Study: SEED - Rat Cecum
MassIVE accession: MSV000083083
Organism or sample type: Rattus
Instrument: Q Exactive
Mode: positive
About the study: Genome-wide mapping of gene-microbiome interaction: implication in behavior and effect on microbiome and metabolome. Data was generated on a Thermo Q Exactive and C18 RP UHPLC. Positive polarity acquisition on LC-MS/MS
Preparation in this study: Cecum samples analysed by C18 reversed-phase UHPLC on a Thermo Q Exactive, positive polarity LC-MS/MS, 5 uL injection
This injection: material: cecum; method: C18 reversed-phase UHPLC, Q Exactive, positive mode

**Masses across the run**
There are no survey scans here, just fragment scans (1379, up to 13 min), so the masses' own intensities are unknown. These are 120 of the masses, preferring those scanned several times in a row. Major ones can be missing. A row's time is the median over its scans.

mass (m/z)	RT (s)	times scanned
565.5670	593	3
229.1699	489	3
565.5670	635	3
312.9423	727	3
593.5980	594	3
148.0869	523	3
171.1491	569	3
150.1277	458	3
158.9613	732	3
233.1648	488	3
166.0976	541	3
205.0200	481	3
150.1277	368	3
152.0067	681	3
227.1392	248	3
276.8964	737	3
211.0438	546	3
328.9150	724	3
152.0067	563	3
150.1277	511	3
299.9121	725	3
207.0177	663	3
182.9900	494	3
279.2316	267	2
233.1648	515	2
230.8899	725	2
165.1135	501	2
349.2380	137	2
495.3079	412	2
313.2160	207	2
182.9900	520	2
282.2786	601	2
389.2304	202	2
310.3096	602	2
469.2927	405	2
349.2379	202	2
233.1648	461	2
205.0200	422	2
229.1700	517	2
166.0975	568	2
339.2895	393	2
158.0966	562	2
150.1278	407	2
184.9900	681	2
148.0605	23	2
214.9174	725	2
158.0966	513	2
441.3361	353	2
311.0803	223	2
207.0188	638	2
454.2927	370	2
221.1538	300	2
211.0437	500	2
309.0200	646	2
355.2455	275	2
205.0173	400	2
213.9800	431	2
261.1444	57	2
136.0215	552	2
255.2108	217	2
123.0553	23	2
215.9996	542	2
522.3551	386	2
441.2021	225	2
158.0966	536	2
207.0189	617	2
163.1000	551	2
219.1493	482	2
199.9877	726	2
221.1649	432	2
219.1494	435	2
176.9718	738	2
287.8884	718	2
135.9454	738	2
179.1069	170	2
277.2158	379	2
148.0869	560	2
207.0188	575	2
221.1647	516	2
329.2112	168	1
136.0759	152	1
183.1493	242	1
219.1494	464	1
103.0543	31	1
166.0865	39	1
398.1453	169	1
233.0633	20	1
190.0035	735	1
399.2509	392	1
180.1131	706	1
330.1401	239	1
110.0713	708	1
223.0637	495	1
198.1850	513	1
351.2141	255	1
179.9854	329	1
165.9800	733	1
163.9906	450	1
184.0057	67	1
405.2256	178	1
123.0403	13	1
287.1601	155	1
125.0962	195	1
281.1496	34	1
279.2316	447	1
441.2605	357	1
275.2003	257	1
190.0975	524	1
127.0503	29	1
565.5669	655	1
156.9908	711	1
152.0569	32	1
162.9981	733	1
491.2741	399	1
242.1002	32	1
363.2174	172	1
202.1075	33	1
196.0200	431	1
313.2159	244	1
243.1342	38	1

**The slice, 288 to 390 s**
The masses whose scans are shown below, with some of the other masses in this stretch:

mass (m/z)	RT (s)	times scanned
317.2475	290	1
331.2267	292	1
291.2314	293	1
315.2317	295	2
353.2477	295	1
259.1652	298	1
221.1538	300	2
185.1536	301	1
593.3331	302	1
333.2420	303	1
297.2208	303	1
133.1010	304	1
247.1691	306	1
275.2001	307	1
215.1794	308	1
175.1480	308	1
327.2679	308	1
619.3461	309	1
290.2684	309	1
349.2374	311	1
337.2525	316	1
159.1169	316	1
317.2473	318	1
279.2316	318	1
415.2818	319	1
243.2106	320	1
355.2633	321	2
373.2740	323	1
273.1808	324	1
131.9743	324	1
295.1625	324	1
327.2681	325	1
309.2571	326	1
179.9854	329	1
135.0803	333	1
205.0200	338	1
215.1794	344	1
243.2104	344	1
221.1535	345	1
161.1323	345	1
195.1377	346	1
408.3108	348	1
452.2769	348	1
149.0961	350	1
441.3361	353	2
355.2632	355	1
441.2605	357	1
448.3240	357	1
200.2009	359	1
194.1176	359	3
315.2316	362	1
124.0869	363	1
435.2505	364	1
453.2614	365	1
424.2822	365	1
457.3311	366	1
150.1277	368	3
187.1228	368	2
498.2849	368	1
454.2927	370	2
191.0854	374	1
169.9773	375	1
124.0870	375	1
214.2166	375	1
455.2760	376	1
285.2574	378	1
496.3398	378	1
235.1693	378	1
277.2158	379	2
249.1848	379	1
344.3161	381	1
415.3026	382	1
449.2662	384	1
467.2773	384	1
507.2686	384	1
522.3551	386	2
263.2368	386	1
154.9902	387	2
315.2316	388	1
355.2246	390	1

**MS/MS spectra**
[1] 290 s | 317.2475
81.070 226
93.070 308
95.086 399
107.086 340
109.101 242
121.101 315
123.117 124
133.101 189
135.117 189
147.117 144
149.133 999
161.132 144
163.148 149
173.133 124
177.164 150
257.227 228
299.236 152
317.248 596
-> The ion is C21H33O2+.
Peak assignments:
81.070 C6H9+
93.070 C7H9+
95.086 C7H11+
107.086 C8H11+
109.101 C8H13+
121.101 C9H13+
123.117 C9H15+
133.101 C10H13+
135.117 C10H15+
147.117 C11H15+
149.133 C11H17+
161.132 C12H17+
163.148 C12H19+
173.133 C13H17+
177.164 C13H21+
257.227 C19H29+ (loss of C2H4O2)
299.236 C21H31O+ (loss of H2O)
317.248 C21H33O2+ (precursor)

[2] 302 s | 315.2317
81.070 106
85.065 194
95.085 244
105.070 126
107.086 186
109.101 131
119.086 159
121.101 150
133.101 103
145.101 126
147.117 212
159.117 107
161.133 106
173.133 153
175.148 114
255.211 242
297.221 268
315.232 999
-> The ion is C21H31O2+.
Peak assignments:
81.070 C6H9+
85.065 C5H9O+
95.085 C7H11+
105.070 C8H9+
107.086 C8H11+
109.101 C8H13+
119.086 C9H11+
121.101 C9H13+
133.101 C10H13+
145.101 C11H13+
147.117 C11H15+
159.117 C12H15+
161.133 C12H17+
173.133 C13H17+
175.148 C13H19+
255.211 C19H27+ (loss of C2H4O2)
297.221 C21H29O+ (loss of H2O)
315.232 C21H31O2+ (precursor)

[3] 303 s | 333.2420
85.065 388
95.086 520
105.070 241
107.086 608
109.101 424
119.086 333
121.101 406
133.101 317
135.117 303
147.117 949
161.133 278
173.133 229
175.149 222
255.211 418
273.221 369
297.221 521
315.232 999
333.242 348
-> Likely formula C21H32O3 ([M+H]+, ion C21H33O3+).
Peak assignments:
85.065 C5H9O+
95.086 C7H11+
105.070 C8H9+
107.086 C8H11+
109.101 C8H13+
119.086 C9H11+
121.101 C9H13+
133.101 C10H13+
135.117 C10H15+
147.117 C11H15+
161.133 C12H17+
173.133 C13H17+
175.149 C13H19+
255.211 C19H27+ (loss of C2H6O3)
273.221 C19H29O+ (loss of C2H4O2)
297.221 C21H29O+ (loss of 2 H2O)
315.232 C21H31O2+ (loss of H2O)
333.242 C21H33O3+ (precursor)
Candidates for C21H32O3 [M+H]+, with the chance of each:
Alfaxalone, CC(=O)C1CCC2C3CCC4CC(O)CCC4(C)C3C(=O)CC12C 24%
CC(=O)C1CCC2C3CCC4CCC(O)CC4(C)C3C(=O)CC12C 6%
CC(=O)C1CCC2C3CCC4CCCC(O)C4(C)C3C(=O)CC12C 5%
CC(=O)C1CCC2C3CCC4CC(O)C(=O)CC4(C)C3CCC12C 5%
CC(=O)C1CCC2(C)C(CCC3C4CCC(=O)OC4(C)CCC32)C1 (in silico) 3%
something else 57%

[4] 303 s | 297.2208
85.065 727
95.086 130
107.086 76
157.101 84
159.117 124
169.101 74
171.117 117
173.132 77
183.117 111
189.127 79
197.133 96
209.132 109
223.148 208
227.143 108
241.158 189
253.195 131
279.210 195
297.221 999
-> Elutes with scan 3, and the two masses fit one molecule, C21H32O3, as [M+H]+ there and [M+H-2H2O]+ here. That would make the ion C21H29O+.
Peak assignments:
85.065 C5H9O+
95.086 C7H11+
107.086 C8H11+
157.101 C12H13+
159.117 C12H15+
169.101 C13H13+
171.117 C13H15+
173.132 C13H17+
183.117 C14H15+
189.127 C13H17O+
197.133 C15H17+
209.132 C16H17+ (loss of C5H12O)
223.148 C17H19+ (loss of C4H10O)
227.143 C16H19O+ (loss of C5H10)
241.158 C17H21O+ (loss of C4H8)
253.195 C19H25+ (loss of C2H4O)
279.210 C21H27+ (loss of H2O)
297.221 C21H29O+ (precursor)

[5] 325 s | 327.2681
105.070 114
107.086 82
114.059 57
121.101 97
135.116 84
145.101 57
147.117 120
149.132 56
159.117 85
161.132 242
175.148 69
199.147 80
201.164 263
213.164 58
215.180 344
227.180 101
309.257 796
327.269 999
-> The ion is C23H35O+. Likely class: Steroids and steroid derivatives.
Peak assignments:
105.070 C8H9+
107.086 C8H11+
121.101 C9H13+
135.116 C10H15+
145.101 C11H13+
147.117 C11H15+
149.132 C11H17+
159.117 C12H15+
161.132 C12H17+
175.148 C13H19+
199.147 C15H19+
201.164 C15H21+
213.164 C16H21+
215.180 C16H23+
227.180 C17H23+
309.257 C23H33+ (loss of H2O)
327.269 C23H35O+ (precursor)
Candidates for C23H34O [M+H]+, with the chance of each:
C=C1C=CCC23CCC4C(CCC5CC(O)CCC54C)C2CCC13 7%
C#CC(C)C1CCC2C3CC=C4CC(O)CCC4(C)C3CCC12C 6%
CC1CC(O)CC2CCC3=C4CCC5CCCCC5C4=CCC3C12 3%
something else 84%

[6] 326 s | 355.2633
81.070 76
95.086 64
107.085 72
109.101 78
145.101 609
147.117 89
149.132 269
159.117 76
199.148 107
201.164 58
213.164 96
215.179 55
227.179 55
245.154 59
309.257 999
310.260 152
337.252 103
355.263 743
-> The ion is C24H35O2+. Likely class: Steroids and steroid derivatives.
Peak assignments:
81.070 C6H9+
95.086 C7H11+
107.085 C8H11+
109.101 C8H13+
145.101 C11H13+
147.117 C11H15+
149.132 C11H17+
159.117 C12H15+
199.148 C15H19+
201.164 C15H21+
213.164 C16H21+
215.179 C16H23+
227.179 C17H23+
245.154 C16H21O2+
309.257 C23H33+ (loss of CH2O2)
337.252 C24H33O+ (loss of H2O)
355.263 C24H35O2+ (precursor)

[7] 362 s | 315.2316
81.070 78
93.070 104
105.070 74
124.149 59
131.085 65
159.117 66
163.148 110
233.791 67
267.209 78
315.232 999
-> The ion is C21H31O2+.
Peak assignments:
81.070 C6H9+
93.070 C7H9+
105.070 C8H9+
131.085 C10H11+
159.117 C12H15+
163.148 C12H19+
315.232 C21H31O2+ (precursor)
Candidates for C21H32O3 [M+H-H2O]+, with the chance of each:
5beta-dihydrodeoxycorticosterone, CC12CCC(=O)CC1CCC1C2CCC2(C)C(C(=O)CO)CCC12 46%
Alfaxalone, CC(=O)C1CCC2C3CCC4CC(O)CCC4(C)C3C(=O)CC12C 6%
something else 48%

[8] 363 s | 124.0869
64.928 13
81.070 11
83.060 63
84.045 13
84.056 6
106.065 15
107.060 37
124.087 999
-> The ion is C6H10N3+.
Peak assignments:
83.060 C4H7N2+ (loss of C2H3N)
84.056 C3H6N3+ (loss of C3H4)
107.060 C6H7N2+ (loss of NH3)
124.087 C6H10N3+ (precursor)

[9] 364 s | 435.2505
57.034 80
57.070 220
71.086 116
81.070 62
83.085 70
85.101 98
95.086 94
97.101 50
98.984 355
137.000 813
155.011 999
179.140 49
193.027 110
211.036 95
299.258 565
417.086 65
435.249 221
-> Tentatively the lipid LPG 15:0 (C21H43O9P, [M+H-2H2O]+).
Peak assignments:
57.034 C3H5O+
57.070 C4H9+
71.086 C5H11+
81.070 C6H9+
83.085 C6H11+
85.101 C6H13+
95.086 C7H11+
97.101 C7H13+
98.984 H4O4P+
137.000 C3H6O4P+
155.011 C3H8O5P+
193.027 C6H10O5P+
211.036 C6H12O6P+
299.258 C18H35O3+
435.249 C21H40O7P+ (precursor)

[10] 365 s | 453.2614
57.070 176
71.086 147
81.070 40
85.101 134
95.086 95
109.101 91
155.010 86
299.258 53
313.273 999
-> Likely formula C21H41O8P ([M+H]+, ion C21H42O8P+). Likely class: Glycerophospholipids. This scan alone may not settle the call.
Peak assignments:
57.070 C4H9+
71.086 C5H11+
81.070 C6H9+
85.101 C6H13+
95.086 C7H11+
109.101 C8H13+
155.010 C3H8O5P+
299.258 C18H35O3+
313.273 C19H37O3+

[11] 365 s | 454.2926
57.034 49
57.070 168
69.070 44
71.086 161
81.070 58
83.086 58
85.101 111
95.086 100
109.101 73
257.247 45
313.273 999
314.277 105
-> Level 3: LPE 16:0 | C21H44NO7P | [M+H]+.
Peak assignments:
57.034 C3H5O+
57.070 C4H9+
69.070 C5H9+
71.086 C5H11+
81.070 C6H9+
83.086 C6H11+
85.101 C6H13+
95.086 C7H11+
109.101 C8H13+
257.247 C16H33O2+
313.273 C19H37O3+

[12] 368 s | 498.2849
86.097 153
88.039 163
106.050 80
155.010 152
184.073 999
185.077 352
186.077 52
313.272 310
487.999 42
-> Tentatively the lipid LPS 16:0 (C22H44NO9P, [M+H]+).
Peak assignments:
86.097 C5H12N+
88.039 C3H6NO2+
106.050 C3H8NO3+
155.010 C3H8O5P+
184.073 C5H15NO4P+

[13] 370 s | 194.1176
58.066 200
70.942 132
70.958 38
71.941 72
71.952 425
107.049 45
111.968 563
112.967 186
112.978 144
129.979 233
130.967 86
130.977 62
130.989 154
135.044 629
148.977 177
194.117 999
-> Likely formula C11H16NO2 ([M]+, ion C11H16NO2+). Much of the strong signal is not assigned to this ion.

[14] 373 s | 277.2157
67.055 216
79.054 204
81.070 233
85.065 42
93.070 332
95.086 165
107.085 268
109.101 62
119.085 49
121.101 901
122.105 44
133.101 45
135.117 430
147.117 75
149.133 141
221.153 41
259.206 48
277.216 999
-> The ion is C18H29O2+. Likely class: Fatty Acyls.
Peak assignments:
67.055 C5H7+
79.054 C6H7+
81.070 C6H9+
85.065 C5H9O+
93.070 C7H9+
95.086 C7H11+
107.085 C8H11+
109.101 C8H13+
119.085 C9H11+
121.101 C9H13+
133.101 C10H13+
135.117 C10H15+
147.117 C11H15+
149.133 C11H17+
221.153 C14H21O2+ (loss of C4H8)
259.206 C18H27O+ (loss of H2O)
277.216 C18H29O2+ (precursor)

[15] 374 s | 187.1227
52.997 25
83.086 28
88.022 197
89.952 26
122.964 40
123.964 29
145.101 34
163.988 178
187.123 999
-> Tentative composition C12H15N2+. This scan alone may not settle the call.

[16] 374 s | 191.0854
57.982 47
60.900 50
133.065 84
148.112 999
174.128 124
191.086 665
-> No confident formula. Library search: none.

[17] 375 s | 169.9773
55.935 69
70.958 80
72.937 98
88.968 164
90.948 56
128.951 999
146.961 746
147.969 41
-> Likely inorganic or metal-containing ion.

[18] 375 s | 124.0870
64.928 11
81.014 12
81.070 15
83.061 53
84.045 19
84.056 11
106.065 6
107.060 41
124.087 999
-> The ion is C6H10N3+.
Peak assignments:
83.061 C4H7N2+ (loss of C2H3N)
84.056 C3H6N3+ (loss of C3H4)
107.060 C6H7N2+ (loss of NH3)
124.087 C6H10N3+ (precursor)

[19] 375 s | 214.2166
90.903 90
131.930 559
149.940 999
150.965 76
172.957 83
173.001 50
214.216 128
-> Likely inorganic or metal-containing ion.

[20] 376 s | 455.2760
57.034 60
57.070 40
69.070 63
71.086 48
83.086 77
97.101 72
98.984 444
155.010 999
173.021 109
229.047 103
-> Tentatively the lipid LPG O-15:1 (C21H43O8P, [M+H]+).
Peak assignments:
57.034 C3H5O+
57.070 C4H9+
69.070 C5H9+
71.086 C5H11+
83.086 C6H11+
97.101 C7H13+
98.984 H4O4P+
155.010 C3H8O5P+
173.021 C3H10O6P+
229.047 C6H14O7P+

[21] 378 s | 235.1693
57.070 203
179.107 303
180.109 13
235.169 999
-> [M+H]+ of C15H22O2, probably 3,5-Ditert-butyl-4-hydroxybenzaldehyde, CC(C)(C)c1cc(C=O)cc(C(C)(C)C)c1O.
Peak assignments:
57.070 C4H9+ (piece *C(C)(C)C)
179.107 C11H15O2+ (piece *c1cc(C=O)cc(C(C)(C)C)c1O)
235.169 C15H23O2+ (precursor)
Candidates for C15H22O2 [M+H]+, with the chance of each:
3,5-Ditert-butyl-4-hydroxybenzaldehyde, CC(C)(C)c1cc(C=O)cc(C(C)(C)C)c1O 88%
3,5-Di-tert-butylsalicylaldehyde, CC(C)(C)c1cc(C=O)c(O)c(C(C)(C)C)c1 6%
something else 6%

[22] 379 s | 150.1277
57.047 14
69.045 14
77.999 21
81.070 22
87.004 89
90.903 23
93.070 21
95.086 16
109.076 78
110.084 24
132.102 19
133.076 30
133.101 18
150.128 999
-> The ion is C10H16N+.

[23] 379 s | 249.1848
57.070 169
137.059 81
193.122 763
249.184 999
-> [M+H]+ of C16H24O2, probably 3',5'-Bis(tert-butyl)-4'-hydroxyacetophenone, CC(=O)c1cc(C(C)(C)C)c(O)c(C(C)(C)C)c1.
Peak assignments:
57.070 C4H9+ (piece *C(C)(C)C)
137.059 C8H9O2+
193.122 C12H17O2+ (piece *c1cc(C(C)=O)cc(C(C)(C)C)c1O)
249.184 C16H25O2+ (precursor)
Candidates for C16H24O2 [M+H]+, with the chance of each:
3',5'-Bis(tert-butyl)-4'-hydroxyacetophenone, CC(=O)c1cc(C(C)(C)C)c(O)c(C(C)(C)C)c1 76%
1-(3,5-ditert-butyl-2-hydroxyphenyl)ethanone, CC(=O)c1cc(C(C)(C)C)cc(C(C)(C)C)c1O 3%
7-tert-butyl-2,2,8-trimethyl-3,4-dihydrochromen-6-ol, Cc1c2c(cc(O)c1C(C)(C)C)CCC(C)(C)O2 3%
something else 18%

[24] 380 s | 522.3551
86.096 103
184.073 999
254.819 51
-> The ion is C26H53NO7P+.
Peak assignments:
86.096 C5H12N+
184.073 C5H15NO4P+

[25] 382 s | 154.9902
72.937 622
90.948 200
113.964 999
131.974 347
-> Likely inorganic or metal-containing ion.

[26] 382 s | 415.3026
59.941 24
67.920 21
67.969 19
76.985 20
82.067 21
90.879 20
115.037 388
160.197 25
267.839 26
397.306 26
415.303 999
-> Tentative composition C21H44NaO6+. This scan alone may not settle the call.
Peak assignments:
115.037 C3H8NaO3+
415.303 C21H44NaO6+ (precursor)

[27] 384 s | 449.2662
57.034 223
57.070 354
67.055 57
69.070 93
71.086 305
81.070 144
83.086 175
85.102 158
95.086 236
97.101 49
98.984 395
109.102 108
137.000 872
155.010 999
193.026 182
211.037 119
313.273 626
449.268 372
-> Tentative composition C22H42O7P+. Another ion of the same compound would help confirm this.
Peak assignments:
57.034 C3H5O+
57.070 C4H9+
67.055 C5H7+
69.070 C5H9+
71.086 C5H11+
81.070 C6H9+
83.086 C6H11+
85.102 C6H13+
95.086 C7H11+
97.101 C7H13+
98.984 H4O4P+
109.102 C8H13+
137.000 C3H6O4P+
155.010 C3H8O5P+
193.026 C6H10O5P+
211.037 C6H12O6P+
313.273 C19H37O3+
449.268 C22H42O7P+ (precursor)

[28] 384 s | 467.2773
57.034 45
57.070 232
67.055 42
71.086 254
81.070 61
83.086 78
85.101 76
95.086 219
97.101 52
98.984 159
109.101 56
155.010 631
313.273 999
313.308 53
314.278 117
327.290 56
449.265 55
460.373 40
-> Tentative composition C22H44O8P+.
Peak assignments:
57.034 C3H5O+
57.070 C4H9+
67.055 C5H7+
71.086 C5H11+
81.070 C6H9+
83.086 C6H11+
85.101 C6H13+
95.086 C7H11+
97.101 C7H13+
98.984 H4O4P+
109.101 C8H13+
155.010 C3H8O5P+
313.273 C19H37O3+
327.290 C20H39O3+
449.265 C22H42O7P+ (loss of H2O)

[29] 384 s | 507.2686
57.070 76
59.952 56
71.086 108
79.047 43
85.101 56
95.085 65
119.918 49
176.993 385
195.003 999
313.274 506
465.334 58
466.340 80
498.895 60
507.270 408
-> Tentatively the lipid LPG 16:0 (C22H45O9P, [M+Na]+).
Peak assignments:
57.070 C4H9+
71.086 C5H11+
85.101 C6H13+
95.085 C7H11+
176.993 C3H7NaO5P+
195.003 C3H9NaO6P+
313.274 C19H37O3+
507.270 C22H45NaO9P+ (precursor)

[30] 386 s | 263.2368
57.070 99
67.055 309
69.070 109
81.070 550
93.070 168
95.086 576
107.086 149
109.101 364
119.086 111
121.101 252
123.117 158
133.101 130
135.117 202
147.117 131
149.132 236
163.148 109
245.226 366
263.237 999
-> The ion is C18H31O+.
Peak assignments:
57.070 C4H9+
67.055 C5H7+
69.070 C5H9+
81.070 C6H9+
93.070 C7H9+
95.086 C7H11+
107.086 C8H11+
109.101 C8H13+
119.086 C9H11+
121.101 C9H13+
123.117 C9H15+
133.101 C10H13+
135.117 C10H15+
147.117 C11H15+
149.132 C11H17+
163.148 C12H19+
245.226 C18H29+ (loss of H2O)
263.237 C18H31O+ (precursor)

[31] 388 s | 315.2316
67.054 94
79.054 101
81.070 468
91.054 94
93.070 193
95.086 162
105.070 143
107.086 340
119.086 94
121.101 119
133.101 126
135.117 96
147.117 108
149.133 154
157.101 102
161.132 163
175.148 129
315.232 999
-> The ion is C21H31O2+. Likely class: Steroids and steroid derivatives.
Peak assignments:
67.054 C5H7+
79.054 C6H7+
81.070 C6H9+
91.054 C7H7+
93.070 C7H9+
95.086 C7H11+
105.070 C8H9+
107.086 C8H11+
119.086 C9H11+
121.101 C9H13+
133.101 C10H13+
135.117 C10H15+
147.117 C11H15+
149.133 C11H17+
157.101 C12H13+
161.132 C12H17+
175.148 C13H19+
315.232 C21H31O2+ (precursor)

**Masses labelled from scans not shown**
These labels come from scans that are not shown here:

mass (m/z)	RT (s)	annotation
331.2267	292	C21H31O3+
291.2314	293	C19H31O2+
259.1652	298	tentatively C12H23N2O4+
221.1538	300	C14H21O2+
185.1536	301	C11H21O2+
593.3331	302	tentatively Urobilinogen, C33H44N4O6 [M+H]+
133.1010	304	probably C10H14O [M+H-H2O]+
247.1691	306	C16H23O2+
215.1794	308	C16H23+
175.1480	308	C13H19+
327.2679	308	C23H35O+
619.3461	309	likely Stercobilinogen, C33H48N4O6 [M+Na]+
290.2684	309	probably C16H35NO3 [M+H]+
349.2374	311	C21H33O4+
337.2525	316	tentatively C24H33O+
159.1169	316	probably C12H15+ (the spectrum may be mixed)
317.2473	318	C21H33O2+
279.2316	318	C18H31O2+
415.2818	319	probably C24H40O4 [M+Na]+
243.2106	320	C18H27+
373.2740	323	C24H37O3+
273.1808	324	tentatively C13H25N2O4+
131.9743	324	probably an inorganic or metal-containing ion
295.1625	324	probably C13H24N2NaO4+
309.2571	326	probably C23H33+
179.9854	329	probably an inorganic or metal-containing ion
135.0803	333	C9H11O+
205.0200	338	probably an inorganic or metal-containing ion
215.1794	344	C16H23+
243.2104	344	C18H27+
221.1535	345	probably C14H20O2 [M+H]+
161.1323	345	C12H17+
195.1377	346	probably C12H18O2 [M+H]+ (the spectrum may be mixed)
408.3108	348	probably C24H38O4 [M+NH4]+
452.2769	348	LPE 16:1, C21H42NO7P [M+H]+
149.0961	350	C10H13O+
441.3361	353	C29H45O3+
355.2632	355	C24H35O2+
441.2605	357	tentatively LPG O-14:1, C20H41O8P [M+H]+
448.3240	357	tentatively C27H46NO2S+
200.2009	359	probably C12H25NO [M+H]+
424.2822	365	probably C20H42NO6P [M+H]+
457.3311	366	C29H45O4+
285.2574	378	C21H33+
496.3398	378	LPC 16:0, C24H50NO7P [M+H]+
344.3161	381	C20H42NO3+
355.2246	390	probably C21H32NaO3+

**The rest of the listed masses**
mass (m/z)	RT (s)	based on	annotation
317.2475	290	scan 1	C21H33O2+
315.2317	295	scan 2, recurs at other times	C21H31O2+ (perhaps background, or a peak's tail)
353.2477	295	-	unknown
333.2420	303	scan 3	probably C21H32O3 [M+H]+
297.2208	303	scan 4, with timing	probably [M+H-2H2O]+ of the molecule that gives 333.2420 (C21H32O3)
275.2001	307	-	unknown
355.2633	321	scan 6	C24H35O2+
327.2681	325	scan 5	C23H35O+
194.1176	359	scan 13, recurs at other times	probably C11H16NO2 [M]+ (the spectrum may be mixed) (perhaps background, or a peak's tail)
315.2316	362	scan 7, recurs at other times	C21H31O2+ (perhaps background, or a peak's tail)
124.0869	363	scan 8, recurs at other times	C6H10N3+ (perhaps background, or a peak's tail)
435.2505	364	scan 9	tentatively LPG 15:0, C21H43O9P [M+H-2H2O]+
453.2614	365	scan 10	probably C21H41O8P [M+H]+
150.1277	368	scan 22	probably C10H16N+
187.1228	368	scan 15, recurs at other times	tentatively C12H15N2+ (perhaps background, or a peak's tail)
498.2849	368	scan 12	tentatively LPS 16:0, C22H44NO9P [M+H]+
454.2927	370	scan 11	LPE 16:0, C21H44NO7P [M+H]+
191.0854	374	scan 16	unknown
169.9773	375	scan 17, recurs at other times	probably an inorganic or metal-containing ion (perhaps background, or a peak's tail)
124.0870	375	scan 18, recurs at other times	C6H10N3+ (perhaps background, or a peak's tail)
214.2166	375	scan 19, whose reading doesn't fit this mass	unknown
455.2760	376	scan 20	tentatively LPG O-15:1, C21H43O8P [M+H]+
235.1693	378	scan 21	likely 3,5-Ditert-butyl-4-hydroxybenzaldehyde, C15H22O2 [M+H]+, usually a lab contaminant
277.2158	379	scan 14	C18H29O2+
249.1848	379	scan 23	likely 3',5'-Bis(tert-butyl)-4'-hydroxyacetophenone, C16H24O2 [M+H]+, usually a lab contaminant
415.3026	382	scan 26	tentatively C21H44NaO6+
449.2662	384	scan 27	tentatively C22H42O7P+
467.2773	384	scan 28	tentatively C22H44O8P+
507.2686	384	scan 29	tentatively LPG 16:0, C22H45O9P [M+Na]+
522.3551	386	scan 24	C26H53NO7P+
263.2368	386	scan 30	C18H31O+
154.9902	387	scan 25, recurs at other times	probably an inorganic or metal-containing ion (perhaps background, or a peak's tail)
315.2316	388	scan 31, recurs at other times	C21H31O2+ (perhaps background, or a peak's tail)

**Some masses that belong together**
- At 303 s, 2 masses probably come from one molecule, C21H32O3: 333.2420 [M+H]+ and 297.2208 [M+H-2H2O]+.